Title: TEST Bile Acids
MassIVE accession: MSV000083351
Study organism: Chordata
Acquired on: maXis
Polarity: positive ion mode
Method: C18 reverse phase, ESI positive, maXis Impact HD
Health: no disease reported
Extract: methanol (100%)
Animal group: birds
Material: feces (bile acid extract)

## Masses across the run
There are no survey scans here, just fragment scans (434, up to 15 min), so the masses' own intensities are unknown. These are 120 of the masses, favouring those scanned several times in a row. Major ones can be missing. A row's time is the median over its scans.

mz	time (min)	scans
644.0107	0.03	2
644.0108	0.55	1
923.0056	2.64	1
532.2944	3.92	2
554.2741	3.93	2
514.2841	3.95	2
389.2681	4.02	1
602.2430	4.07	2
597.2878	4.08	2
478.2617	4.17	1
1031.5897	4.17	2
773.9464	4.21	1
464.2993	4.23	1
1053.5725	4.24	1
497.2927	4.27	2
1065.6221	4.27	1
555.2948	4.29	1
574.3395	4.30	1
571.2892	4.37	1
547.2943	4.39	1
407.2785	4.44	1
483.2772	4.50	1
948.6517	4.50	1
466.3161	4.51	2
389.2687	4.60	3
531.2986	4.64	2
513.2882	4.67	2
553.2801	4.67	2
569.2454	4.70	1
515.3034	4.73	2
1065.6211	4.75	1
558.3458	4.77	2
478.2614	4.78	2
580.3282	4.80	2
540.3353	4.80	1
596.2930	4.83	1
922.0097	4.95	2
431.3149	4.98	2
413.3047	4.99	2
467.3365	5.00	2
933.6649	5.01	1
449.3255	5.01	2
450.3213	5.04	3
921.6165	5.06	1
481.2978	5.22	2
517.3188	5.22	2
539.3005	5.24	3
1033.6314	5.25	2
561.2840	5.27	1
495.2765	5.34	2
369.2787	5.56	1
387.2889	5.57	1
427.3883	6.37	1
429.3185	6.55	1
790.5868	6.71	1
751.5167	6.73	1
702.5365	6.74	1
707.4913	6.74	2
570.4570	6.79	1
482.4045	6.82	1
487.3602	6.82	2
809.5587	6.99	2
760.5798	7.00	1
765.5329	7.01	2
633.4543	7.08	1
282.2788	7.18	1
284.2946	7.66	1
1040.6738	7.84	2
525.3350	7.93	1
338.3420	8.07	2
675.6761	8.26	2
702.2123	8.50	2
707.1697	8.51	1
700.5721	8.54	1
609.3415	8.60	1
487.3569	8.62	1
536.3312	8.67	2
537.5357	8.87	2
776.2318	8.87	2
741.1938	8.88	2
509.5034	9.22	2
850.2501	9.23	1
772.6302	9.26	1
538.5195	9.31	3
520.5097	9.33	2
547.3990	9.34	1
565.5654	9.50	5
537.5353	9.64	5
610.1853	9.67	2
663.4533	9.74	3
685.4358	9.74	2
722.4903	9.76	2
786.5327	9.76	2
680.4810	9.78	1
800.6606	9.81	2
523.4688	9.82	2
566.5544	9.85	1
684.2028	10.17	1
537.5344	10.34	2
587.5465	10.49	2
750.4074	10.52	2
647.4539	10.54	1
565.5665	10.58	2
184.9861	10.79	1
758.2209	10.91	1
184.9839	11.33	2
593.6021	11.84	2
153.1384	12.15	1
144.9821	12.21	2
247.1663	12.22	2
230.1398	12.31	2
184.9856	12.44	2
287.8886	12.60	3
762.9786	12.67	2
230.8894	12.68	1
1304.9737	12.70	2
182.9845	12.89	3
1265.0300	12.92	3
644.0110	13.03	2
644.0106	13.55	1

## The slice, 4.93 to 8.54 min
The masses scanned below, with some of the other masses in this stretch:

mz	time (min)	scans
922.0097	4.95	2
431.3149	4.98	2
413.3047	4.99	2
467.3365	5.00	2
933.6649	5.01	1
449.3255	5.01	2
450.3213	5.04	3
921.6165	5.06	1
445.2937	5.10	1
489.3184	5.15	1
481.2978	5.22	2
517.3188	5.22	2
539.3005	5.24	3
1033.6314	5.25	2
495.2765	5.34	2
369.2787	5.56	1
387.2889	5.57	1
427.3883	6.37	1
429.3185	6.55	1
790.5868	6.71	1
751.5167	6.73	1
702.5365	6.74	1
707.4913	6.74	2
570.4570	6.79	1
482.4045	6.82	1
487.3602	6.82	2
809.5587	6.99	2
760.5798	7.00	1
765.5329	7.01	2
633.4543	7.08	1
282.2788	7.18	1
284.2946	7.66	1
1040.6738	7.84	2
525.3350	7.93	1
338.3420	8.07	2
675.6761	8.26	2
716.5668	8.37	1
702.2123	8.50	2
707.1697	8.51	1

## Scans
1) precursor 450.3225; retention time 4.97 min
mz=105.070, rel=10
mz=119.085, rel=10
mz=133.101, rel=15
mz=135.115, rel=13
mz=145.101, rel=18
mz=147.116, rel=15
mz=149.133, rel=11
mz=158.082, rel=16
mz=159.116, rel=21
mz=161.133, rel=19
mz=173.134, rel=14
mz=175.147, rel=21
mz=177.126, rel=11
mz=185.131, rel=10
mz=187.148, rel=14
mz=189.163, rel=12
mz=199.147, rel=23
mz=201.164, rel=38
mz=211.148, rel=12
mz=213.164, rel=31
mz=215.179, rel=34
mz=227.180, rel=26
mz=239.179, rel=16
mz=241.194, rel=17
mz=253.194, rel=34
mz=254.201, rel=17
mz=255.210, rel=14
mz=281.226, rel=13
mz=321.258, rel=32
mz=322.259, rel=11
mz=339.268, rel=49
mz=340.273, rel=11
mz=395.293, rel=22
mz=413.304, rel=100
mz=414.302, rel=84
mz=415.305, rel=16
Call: Precursor loses 2 H2O to 414.302. Fragments: 339.268 C24H35O+, 321.258 C24H33+, 215.179 C16H23+, 201.164 C15H21+. Composition C26H44NO5+; not identified further. Likely class: Steroids and steroid derivatives.

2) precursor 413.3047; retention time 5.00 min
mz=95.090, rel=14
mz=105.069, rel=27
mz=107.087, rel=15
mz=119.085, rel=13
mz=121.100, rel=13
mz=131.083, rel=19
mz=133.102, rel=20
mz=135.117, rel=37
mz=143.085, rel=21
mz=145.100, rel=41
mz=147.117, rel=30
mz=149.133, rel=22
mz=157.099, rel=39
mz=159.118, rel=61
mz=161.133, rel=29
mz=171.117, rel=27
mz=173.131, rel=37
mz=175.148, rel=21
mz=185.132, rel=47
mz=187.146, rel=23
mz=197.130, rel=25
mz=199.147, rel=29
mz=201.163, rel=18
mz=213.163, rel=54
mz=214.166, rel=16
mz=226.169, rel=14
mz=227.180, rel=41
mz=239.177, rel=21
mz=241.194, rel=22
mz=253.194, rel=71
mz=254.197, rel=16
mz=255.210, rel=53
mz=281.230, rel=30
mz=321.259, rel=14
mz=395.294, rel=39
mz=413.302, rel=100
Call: Precursor loses H2O to 395.294. Fragments with one fitting formula: 171.117 C13H15+, 161.133 C12H17+, 147.117 C11H15+, 143.085 C11H11+, 135.117 C10H15+. No confident formula. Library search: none.

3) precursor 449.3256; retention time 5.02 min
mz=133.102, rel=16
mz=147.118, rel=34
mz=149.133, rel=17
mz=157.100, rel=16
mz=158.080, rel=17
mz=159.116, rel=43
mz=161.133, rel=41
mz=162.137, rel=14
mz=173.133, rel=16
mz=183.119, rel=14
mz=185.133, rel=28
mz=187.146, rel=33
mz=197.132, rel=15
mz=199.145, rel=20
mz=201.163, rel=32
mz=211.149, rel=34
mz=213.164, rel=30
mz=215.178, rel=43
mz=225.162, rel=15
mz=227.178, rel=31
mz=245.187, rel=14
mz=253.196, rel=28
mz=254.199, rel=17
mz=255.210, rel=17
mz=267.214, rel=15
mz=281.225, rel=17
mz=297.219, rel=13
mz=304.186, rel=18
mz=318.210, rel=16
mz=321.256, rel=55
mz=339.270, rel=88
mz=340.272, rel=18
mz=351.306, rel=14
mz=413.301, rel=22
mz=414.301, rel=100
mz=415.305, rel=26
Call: Composition C27H45O5+; not identified further. This scan alone may not settle the call.

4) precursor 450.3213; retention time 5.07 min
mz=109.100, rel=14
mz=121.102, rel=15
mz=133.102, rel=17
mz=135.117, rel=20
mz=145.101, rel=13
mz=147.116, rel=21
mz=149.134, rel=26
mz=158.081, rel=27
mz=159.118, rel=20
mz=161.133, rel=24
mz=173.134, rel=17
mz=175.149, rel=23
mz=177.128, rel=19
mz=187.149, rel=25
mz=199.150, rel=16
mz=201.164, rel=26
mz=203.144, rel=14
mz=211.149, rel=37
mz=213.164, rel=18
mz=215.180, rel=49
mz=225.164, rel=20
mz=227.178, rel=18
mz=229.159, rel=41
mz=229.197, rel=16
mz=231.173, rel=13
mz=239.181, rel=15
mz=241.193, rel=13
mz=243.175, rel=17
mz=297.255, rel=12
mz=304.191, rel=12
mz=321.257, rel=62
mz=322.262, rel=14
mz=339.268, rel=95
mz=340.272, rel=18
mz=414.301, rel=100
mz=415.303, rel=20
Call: Precursor loses 2 H2O to 414.301. Fragment formulas: 414.301 C26H40NO3+, 339.268 C24H35O+, 321.257 C24H33+, 229.159 C16H21O+, 215.180 C16H23+, 211.149 C16H19+. Likely Glycoursodeoxycholic acid, CC(CCC(=O)NCC(=O)O)C1CCC2C3C(O)CC4CC(O)CCC4(C)C3CCC12C (C26H43NO5, [M+H]+).
Possible structures for C26H43NO5 [M+H]+ (probability): 0.81 Glycoursodeoxycholic acid, CC(CCC(=O)NCC(=O)O)C1CCC2C3C(O)CC4CC(O)CCC4(C)C3CCC12C; 0.03 glycodeoxycholic acid, CC(CCC(=O)NCC(=O)O)C1CCC2C3CCC4CC(O)CCC4(C)C3CC(O)C12C; 0.16 something else

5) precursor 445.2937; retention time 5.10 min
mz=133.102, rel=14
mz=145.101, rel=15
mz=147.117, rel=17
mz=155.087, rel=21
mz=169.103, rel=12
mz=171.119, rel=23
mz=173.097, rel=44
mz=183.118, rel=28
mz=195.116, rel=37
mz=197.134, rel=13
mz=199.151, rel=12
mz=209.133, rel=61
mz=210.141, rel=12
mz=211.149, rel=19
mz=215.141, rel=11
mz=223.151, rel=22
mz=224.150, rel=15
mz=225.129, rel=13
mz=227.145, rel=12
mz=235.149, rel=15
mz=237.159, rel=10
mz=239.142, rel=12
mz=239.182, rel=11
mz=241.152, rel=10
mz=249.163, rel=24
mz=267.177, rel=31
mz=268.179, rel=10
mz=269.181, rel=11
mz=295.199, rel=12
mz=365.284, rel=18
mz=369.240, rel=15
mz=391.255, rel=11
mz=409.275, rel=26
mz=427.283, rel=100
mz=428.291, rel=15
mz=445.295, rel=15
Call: Precursor loses H2O to 427.283. Peaks explained: 427.283 C27H39O4+, 209.133 C16H17+, 195.116 C15H15+, 183.118 C14H15+. Tentative composition C27H41O5+.

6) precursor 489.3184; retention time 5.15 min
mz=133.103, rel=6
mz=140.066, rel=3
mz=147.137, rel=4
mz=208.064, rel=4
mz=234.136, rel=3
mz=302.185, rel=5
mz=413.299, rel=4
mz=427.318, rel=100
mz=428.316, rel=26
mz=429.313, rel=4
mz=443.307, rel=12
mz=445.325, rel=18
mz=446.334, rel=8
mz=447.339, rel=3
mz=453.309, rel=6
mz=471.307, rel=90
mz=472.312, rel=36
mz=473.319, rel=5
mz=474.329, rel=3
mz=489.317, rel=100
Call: Precursor loses H2O to 471.307. Tentative composition C27H46NaO6+. Another ion of the same compound would help confirm this.

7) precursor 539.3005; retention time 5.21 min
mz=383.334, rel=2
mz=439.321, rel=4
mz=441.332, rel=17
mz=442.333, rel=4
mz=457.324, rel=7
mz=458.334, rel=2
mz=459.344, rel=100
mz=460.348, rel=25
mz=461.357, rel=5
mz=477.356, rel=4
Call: Precursor loses SO3 to 459.344. Ion C27H48NaO7S+, likely [M+Na]+ of C27H48O7S; structure open.

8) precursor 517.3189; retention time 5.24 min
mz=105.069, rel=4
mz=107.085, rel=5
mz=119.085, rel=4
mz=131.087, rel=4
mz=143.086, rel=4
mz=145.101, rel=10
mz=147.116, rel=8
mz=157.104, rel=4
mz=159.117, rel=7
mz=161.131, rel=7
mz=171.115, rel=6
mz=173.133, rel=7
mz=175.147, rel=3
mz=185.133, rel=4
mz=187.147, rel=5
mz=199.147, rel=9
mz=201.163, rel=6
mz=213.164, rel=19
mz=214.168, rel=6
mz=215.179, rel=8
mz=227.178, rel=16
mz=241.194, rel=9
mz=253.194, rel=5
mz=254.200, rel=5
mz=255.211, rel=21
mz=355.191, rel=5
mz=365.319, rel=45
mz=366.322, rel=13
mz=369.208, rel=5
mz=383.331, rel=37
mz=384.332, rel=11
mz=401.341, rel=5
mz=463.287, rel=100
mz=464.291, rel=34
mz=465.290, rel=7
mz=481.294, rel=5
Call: Appears at about the same time as scan 7, and the two masses fit one molecule, C27H48O7S, as [M+Na]+ there and [M+H]+ here. The ion is then C27H49O7S+.

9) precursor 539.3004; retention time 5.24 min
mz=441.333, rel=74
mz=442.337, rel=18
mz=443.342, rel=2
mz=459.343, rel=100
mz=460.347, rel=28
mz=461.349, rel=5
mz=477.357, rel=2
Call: Precursor loses SO3 to 459.343. Peaks explained: 459.343 C27H48NaO4+, 441.333 C27H46NaO3+. Ion C27H48NaO7S+, likely [M+Na]+ of C27H48O7S; structure open. Likely class: Steroids and steroid derivatives.

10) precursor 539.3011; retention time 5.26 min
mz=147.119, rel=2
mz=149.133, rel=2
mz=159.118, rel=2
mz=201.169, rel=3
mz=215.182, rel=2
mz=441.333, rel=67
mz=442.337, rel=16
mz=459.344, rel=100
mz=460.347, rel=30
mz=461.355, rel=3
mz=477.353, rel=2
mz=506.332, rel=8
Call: Precursor loses SO3 to 459.344. Assigned ions: 459.344 C27H48NaO4+, 441.333 C27H46NaO3+. Ion C27H48NaO7S+, likely [M+Na]+ of C27H48O7S; structure open.

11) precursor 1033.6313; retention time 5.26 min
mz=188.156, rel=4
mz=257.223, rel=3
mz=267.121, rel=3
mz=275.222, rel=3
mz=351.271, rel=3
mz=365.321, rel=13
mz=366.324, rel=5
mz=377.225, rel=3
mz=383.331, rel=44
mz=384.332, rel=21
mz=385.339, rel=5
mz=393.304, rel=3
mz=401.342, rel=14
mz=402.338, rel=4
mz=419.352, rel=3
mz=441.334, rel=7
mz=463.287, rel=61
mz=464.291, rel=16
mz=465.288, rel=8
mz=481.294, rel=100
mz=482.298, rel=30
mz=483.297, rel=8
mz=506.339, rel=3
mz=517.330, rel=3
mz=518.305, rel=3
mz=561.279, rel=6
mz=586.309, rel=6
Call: Fragments: 463.287 C27H43O4S+, 401.342 C27H45O2+, 383.331 C27H43O+, 365.321 C27H41+. Tentative composition C54H97O14S2+. Likely class: Steroids and steroid derivatives.

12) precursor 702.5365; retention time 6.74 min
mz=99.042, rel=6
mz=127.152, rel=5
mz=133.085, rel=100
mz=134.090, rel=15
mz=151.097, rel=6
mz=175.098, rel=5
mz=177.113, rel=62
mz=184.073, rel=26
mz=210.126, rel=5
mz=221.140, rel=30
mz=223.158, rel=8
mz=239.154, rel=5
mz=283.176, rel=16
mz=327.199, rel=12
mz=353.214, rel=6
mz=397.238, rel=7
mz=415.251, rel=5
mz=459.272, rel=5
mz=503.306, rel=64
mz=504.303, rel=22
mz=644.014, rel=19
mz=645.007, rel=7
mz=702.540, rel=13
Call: Assigned product ions: 503.306 C22H47O12+, 133.085 C6H13O3+. Tentative composition C35H76NO12+.
Possible structures for C35H72O12 [M+NH4]+ (probability): 0.23 CCCCCCCCCCCCCOCCOCCOCCOCCOCCOCCOCCOCCOCCOCCOCCO; 0.03 CCCCCCCCCCCC(C)OCCOCCOCCOCCOCCOCCOCCOCCOCCOCCOCCO (in silico); 0.74 something else

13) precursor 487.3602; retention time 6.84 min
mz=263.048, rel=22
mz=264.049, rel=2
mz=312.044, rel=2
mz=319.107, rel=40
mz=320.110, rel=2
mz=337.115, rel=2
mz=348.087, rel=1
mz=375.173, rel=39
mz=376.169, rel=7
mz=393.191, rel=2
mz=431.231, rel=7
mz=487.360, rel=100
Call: Tentative composition C25H52NaO7+. Another ion of the same compound would help confirm this.

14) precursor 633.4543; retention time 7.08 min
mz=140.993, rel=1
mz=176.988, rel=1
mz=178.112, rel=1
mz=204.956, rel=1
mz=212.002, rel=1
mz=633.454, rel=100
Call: Tentative composition C32H66NaO10+. Another ion of the same compound would help confirm this.

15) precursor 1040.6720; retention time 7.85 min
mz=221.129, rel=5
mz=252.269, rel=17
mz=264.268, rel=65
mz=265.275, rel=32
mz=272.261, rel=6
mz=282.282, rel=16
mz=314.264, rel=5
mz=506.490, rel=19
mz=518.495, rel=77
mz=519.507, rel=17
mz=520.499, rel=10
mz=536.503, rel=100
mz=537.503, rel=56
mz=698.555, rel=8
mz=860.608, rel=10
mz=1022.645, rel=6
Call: Precursor loses C6H12O6 to 860.608. Assigned product ions: 860.608 C46H86NO13+, 518.495 C34H64NO2+, 264.268 C18H34N+, 252.269 C17H34N+. Ion C52H98NO19+, likely [M+H]+ of C52H97NO19; structure open.

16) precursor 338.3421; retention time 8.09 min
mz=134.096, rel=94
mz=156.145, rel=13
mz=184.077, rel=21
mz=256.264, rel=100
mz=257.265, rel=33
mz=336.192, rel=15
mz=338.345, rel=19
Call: Tentative composition C22H44NO+. This scan alone may not settle the call.

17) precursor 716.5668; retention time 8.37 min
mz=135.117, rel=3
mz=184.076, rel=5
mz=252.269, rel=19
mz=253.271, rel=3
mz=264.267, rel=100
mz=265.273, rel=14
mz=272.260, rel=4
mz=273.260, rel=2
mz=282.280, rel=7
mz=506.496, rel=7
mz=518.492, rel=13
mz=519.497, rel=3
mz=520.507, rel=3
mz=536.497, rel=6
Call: Assigned product ions: 518.492 C34H64NO2+, 282.280 C18H36NO+, 252.269 C17H34N+, 184.076 C12H10NO+. Composition C40H78NO9+; not identified further.

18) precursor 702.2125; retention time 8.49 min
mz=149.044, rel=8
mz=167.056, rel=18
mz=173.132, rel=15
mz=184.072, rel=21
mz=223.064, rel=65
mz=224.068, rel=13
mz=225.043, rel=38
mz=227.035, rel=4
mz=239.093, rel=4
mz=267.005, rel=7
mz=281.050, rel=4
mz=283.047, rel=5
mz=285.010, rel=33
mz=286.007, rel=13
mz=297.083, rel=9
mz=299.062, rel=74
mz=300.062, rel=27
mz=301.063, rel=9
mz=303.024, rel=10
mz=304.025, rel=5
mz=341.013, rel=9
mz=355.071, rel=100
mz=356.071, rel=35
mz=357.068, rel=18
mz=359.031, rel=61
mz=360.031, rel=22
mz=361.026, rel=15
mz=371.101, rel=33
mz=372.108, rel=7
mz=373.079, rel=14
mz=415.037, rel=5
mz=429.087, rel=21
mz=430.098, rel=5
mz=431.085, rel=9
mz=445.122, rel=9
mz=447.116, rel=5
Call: Likely siloxane background ion.

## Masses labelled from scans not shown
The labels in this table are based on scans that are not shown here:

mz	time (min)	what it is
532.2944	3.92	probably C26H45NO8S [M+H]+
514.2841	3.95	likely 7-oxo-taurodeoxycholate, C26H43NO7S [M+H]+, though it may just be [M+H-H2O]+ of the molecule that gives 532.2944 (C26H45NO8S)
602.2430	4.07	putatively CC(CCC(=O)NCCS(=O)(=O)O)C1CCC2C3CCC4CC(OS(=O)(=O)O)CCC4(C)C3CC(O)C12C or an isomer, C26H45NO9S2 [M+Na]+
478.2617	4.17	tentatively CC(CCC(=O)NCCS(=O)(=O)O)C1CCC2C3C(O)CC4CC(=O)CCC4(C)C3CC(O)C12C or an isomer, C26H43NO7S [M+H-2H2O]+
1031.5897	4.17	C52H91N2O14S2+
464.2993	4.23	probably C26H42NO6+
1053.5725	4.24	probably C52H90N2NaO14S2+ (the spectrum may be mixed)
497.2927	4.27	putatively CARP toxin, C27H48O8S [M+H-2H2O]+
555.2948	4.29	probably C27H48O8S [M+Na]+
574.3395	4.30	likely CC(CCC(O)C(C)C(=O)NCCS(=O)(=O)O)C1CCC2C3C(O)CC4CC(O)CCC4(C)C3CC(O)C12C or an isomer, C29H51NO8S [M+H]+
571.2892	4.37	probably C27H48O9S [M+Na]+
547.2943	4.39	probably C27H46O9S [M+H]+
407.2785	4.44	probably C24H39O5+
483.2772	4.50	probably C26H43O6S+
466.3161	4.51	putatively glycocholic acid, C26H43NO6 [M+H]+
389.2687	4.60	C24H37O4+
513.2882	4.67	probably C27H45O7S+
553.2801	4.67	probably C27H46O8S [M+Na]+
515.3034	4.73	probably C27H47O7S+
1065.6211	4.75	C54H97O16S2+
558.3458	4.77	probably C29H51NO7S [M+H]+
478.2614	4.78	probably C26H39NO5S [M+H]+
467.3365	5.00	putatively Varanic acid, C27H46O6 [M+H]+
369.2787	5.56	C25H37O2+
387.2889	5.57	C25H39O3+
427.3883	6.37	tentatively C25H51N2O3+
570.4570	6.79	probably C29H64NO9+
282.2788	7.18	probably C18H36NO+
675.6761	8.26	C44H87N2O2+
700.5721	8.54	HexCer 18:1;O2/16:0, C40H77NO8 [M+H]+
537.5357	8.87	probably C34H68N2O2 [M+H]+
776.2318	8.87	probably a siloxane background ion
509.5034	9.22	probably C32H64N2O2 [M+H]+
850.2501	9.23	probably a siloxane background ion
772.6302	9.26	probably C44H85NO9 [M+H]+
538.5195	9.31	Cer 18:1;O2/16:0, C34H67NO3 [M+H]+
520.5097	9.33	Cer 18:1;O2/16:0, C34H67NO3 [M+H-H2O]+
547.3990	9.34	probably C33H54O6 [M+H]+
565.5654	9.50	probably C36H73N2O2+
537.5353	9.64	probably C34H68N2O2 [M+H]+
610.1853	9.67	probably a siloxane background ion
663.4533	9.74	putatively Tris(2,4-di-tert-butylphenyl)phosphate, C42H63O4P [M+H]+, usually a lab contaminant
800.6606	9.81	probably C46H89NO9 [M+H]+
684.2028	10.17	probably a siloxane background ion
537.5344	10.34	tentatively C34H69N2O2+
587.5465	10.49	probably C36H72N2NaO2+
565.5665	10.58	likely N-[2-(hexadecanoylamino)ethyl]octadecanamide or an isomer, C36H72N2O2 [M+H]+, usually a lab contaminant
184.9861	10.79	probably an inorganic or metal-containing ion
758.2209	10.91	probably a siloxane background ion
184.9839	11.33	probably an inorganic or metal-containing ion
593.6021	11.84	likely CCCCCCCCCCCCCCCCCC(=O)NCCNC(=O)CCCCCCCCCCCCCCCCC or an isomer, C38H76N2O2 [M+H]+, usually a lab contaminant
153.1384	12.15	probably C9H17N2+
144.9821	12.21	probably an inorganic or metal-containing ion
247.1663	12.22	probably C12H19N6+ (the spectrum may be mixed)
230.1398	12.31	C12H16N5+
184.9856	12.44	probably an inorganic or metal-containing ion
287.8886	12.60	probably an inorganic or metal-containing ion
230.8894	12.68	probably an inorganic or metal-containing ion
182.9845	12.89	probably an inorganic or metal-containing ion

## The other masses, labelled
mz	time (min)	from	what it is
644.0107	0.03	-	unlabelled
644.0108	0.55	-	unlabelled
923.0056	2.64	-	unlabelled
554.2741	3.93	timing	probably [M+Na]+ of the molecule that gives 532.2944 (C26H45NO8S)
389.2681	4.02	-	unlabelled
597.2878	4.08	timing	probably [M+NH4]+ of the molecule that gives 602.2430 (C26H45NO9S2)
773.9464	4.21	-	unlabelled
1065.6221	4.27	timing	probably [2M+H]+ of the molecule that gives 497.2927 (putatively CARP toxin)
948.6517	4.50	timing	probably [2M+NH4]+ of the molecule that gives 466.3161 (putatively glycocholic acid)
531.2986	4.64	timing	probably [M+H]+ of the molecule that gives 553.2801 (C27H46O8S)
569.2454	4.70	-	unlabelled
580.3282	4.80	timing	probably [M+Na]+ of the molecule that gives 558.3458 (C29H51NO7S)
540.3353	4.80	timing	probably [M+H-H2O]+ of the molecule that gives 558.3458 (C29H51NO7S)
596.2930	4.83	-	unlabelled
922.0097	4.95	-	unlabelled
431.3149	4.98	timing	probably [M+H-2H2O]+ of the molecule that gives 467.3365 (putatively Varanic acid)
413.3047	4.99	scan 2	unlabelled
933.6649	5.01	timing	probably [2M+H]+ of the molecule that gives 467.3365 (putatively Varanic acid)
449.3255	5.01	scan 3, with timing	probably [M+H-H2O]+ of the molecule that gives 467.3365 (putatively Varanic acid)
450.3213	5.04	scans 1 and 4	likely Glycoursodeoxycholic acid, C26H43NO5 [M+H]+
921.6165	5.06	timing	probably [2M+Na]+ of the molecule that gives 450.3213 (likely Glycoursodeoxycholic acid)
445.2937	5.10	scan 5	tentatively C27H41O5+
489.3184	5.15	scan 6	tentatively C27H46NaO6+
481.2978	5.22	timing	probably [M+H-2H2O]+ of the molecule that gives 517.3188 (C27H48O7S)
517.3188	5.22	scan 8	probably C27H48O7S [M+H]+
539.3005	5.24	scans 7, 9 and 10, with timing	probably [M+Na]+ of the molecule that gives 517.3188 (C27H48O7S)
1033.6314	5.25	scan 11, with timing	probably [2M+H]+ of the molecule that gives 517.3188 (C27H48O7S)
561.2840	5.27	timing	probably [M+2Na-H]+ of the molecule that gives 517.3188 (C27H48O7S)
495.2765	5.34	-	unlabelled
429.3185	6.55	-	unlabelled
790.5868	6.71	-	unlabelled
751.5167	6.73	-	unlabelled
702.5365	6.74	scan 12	tentatively C35H76NO12+
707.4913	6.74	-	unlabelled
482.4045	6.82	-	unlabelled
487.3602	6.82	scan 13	tentatively C25H52NaO7+
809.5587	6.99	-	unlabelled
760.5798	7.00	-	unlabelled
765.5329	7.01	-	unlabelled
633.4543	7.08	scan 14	tentatively C32H66NaO10+
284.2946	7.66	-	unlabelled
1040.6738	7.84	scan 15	probably C52H97NO19 [M+H]+
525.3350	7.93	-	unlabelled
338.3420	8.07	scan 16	tentatively C22H44NO+
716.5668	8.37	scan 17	probably C40H78NO9+
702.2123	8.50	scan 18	probably a siloxane background ion
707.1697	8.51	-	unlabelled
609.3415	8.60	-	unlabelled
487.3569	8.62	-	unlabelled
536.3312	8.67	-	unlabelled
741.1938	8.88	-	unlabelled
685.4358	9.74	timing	probably [M+Na]+ of the molecule that gives 663.4533 (putatively Tris(2,4-di-tert-butylphenyl)phosphate), usually a lab contaminant
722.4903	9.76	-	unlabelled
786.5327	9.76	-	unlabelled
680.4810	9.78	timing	probably [M+NH4]+ of the molecule that gives 663.4533 (putatively Tris(2,4-di-tert-butylphenyl)phosphate), usually a lab contaminant
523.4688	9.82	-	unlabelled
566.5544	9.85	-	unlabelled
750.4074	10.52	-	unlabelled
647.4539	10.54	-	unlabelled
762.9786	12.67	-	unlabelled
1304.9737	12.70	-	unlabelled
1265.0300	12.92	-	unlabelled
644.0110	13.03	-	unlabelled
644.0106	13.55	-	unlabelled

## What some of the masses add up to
- At 3.92 min, 2 masses probably come from one molecule, C26H45NO8S: 532.2944 [M+H]+ and 554.2741 [M+Na]+.
- At 4.07 min, 2 masses probably come from one molecule, putatively CC(CCC(=O)NCCS(=O)(=O)O)C1CCC2C3CCC4CC(OS(=O)(=O)O)CCC4(C)C3CC(O)C12C or an isomer (C26H45NO9S2): 602.2430 [M+Na]+ and 597.2878 [M+NH4]+.
- At 4.27 min, 2 masses probably come from one molecule, putatively CARP toxin (C27H48O8S): 497.2927 [M+H-2H2O]+ and 1065.6221 [2M+H]+.
- At 4.51 min, 2 masses probably come from one molecule, putatively glycocholic acid (C26H43NO6): 466.3161 [M+H]+ and 948.6517 [2M+NH4]+.
- At 4.67 min, 2 masses probably come from one molecule, C27H46O8S: 553.2801 [M+Na]+ and 531.2986 [M+H]+.
- At 4.77 min, 3 masses probably come from one molecule, C29H51NO7S: 558.3458 [M+H]+, 580.3282 [M+Na]+ and 540.3353 [M+H-H2O]+.
- At 5.00 min, 4 masses probably come from one molecule, putatively Varanic acid (C27H46O6): 467.3365 [M+H]+, 449.3255 [M+H-H2O]+, 431.3149 [M+H-2H2O]+ and 933.6649 [2M+H]+.
- At 5.04 min, 2 masses probably come from one molecule, likely Glycoursodeoxycholic acid (C26H43NO5): 450.3213 [M+H]+ and 921.6165 [2M+Na]+.
- At 5.22 min, 5 masses probably come from one molecule, C27H48O7S: 517.3188 [M+H]+, 539.3005 [M+Na]+, 481.2978 [M+H-2H2O]+, 561.2840 [M+2Na-H]+ and 1033.6314 [2M+H]+.
- At 9.74 min, 3 masses probably come from one molecule, putatively Tris(2,4-di-tert-butylphenyl)phosphate (C42H63O4P), usually a lab contaminant: 663.4533 [M+H]+, 685.4358 [M+Na]+ and 680.4810 [M+NH4]+.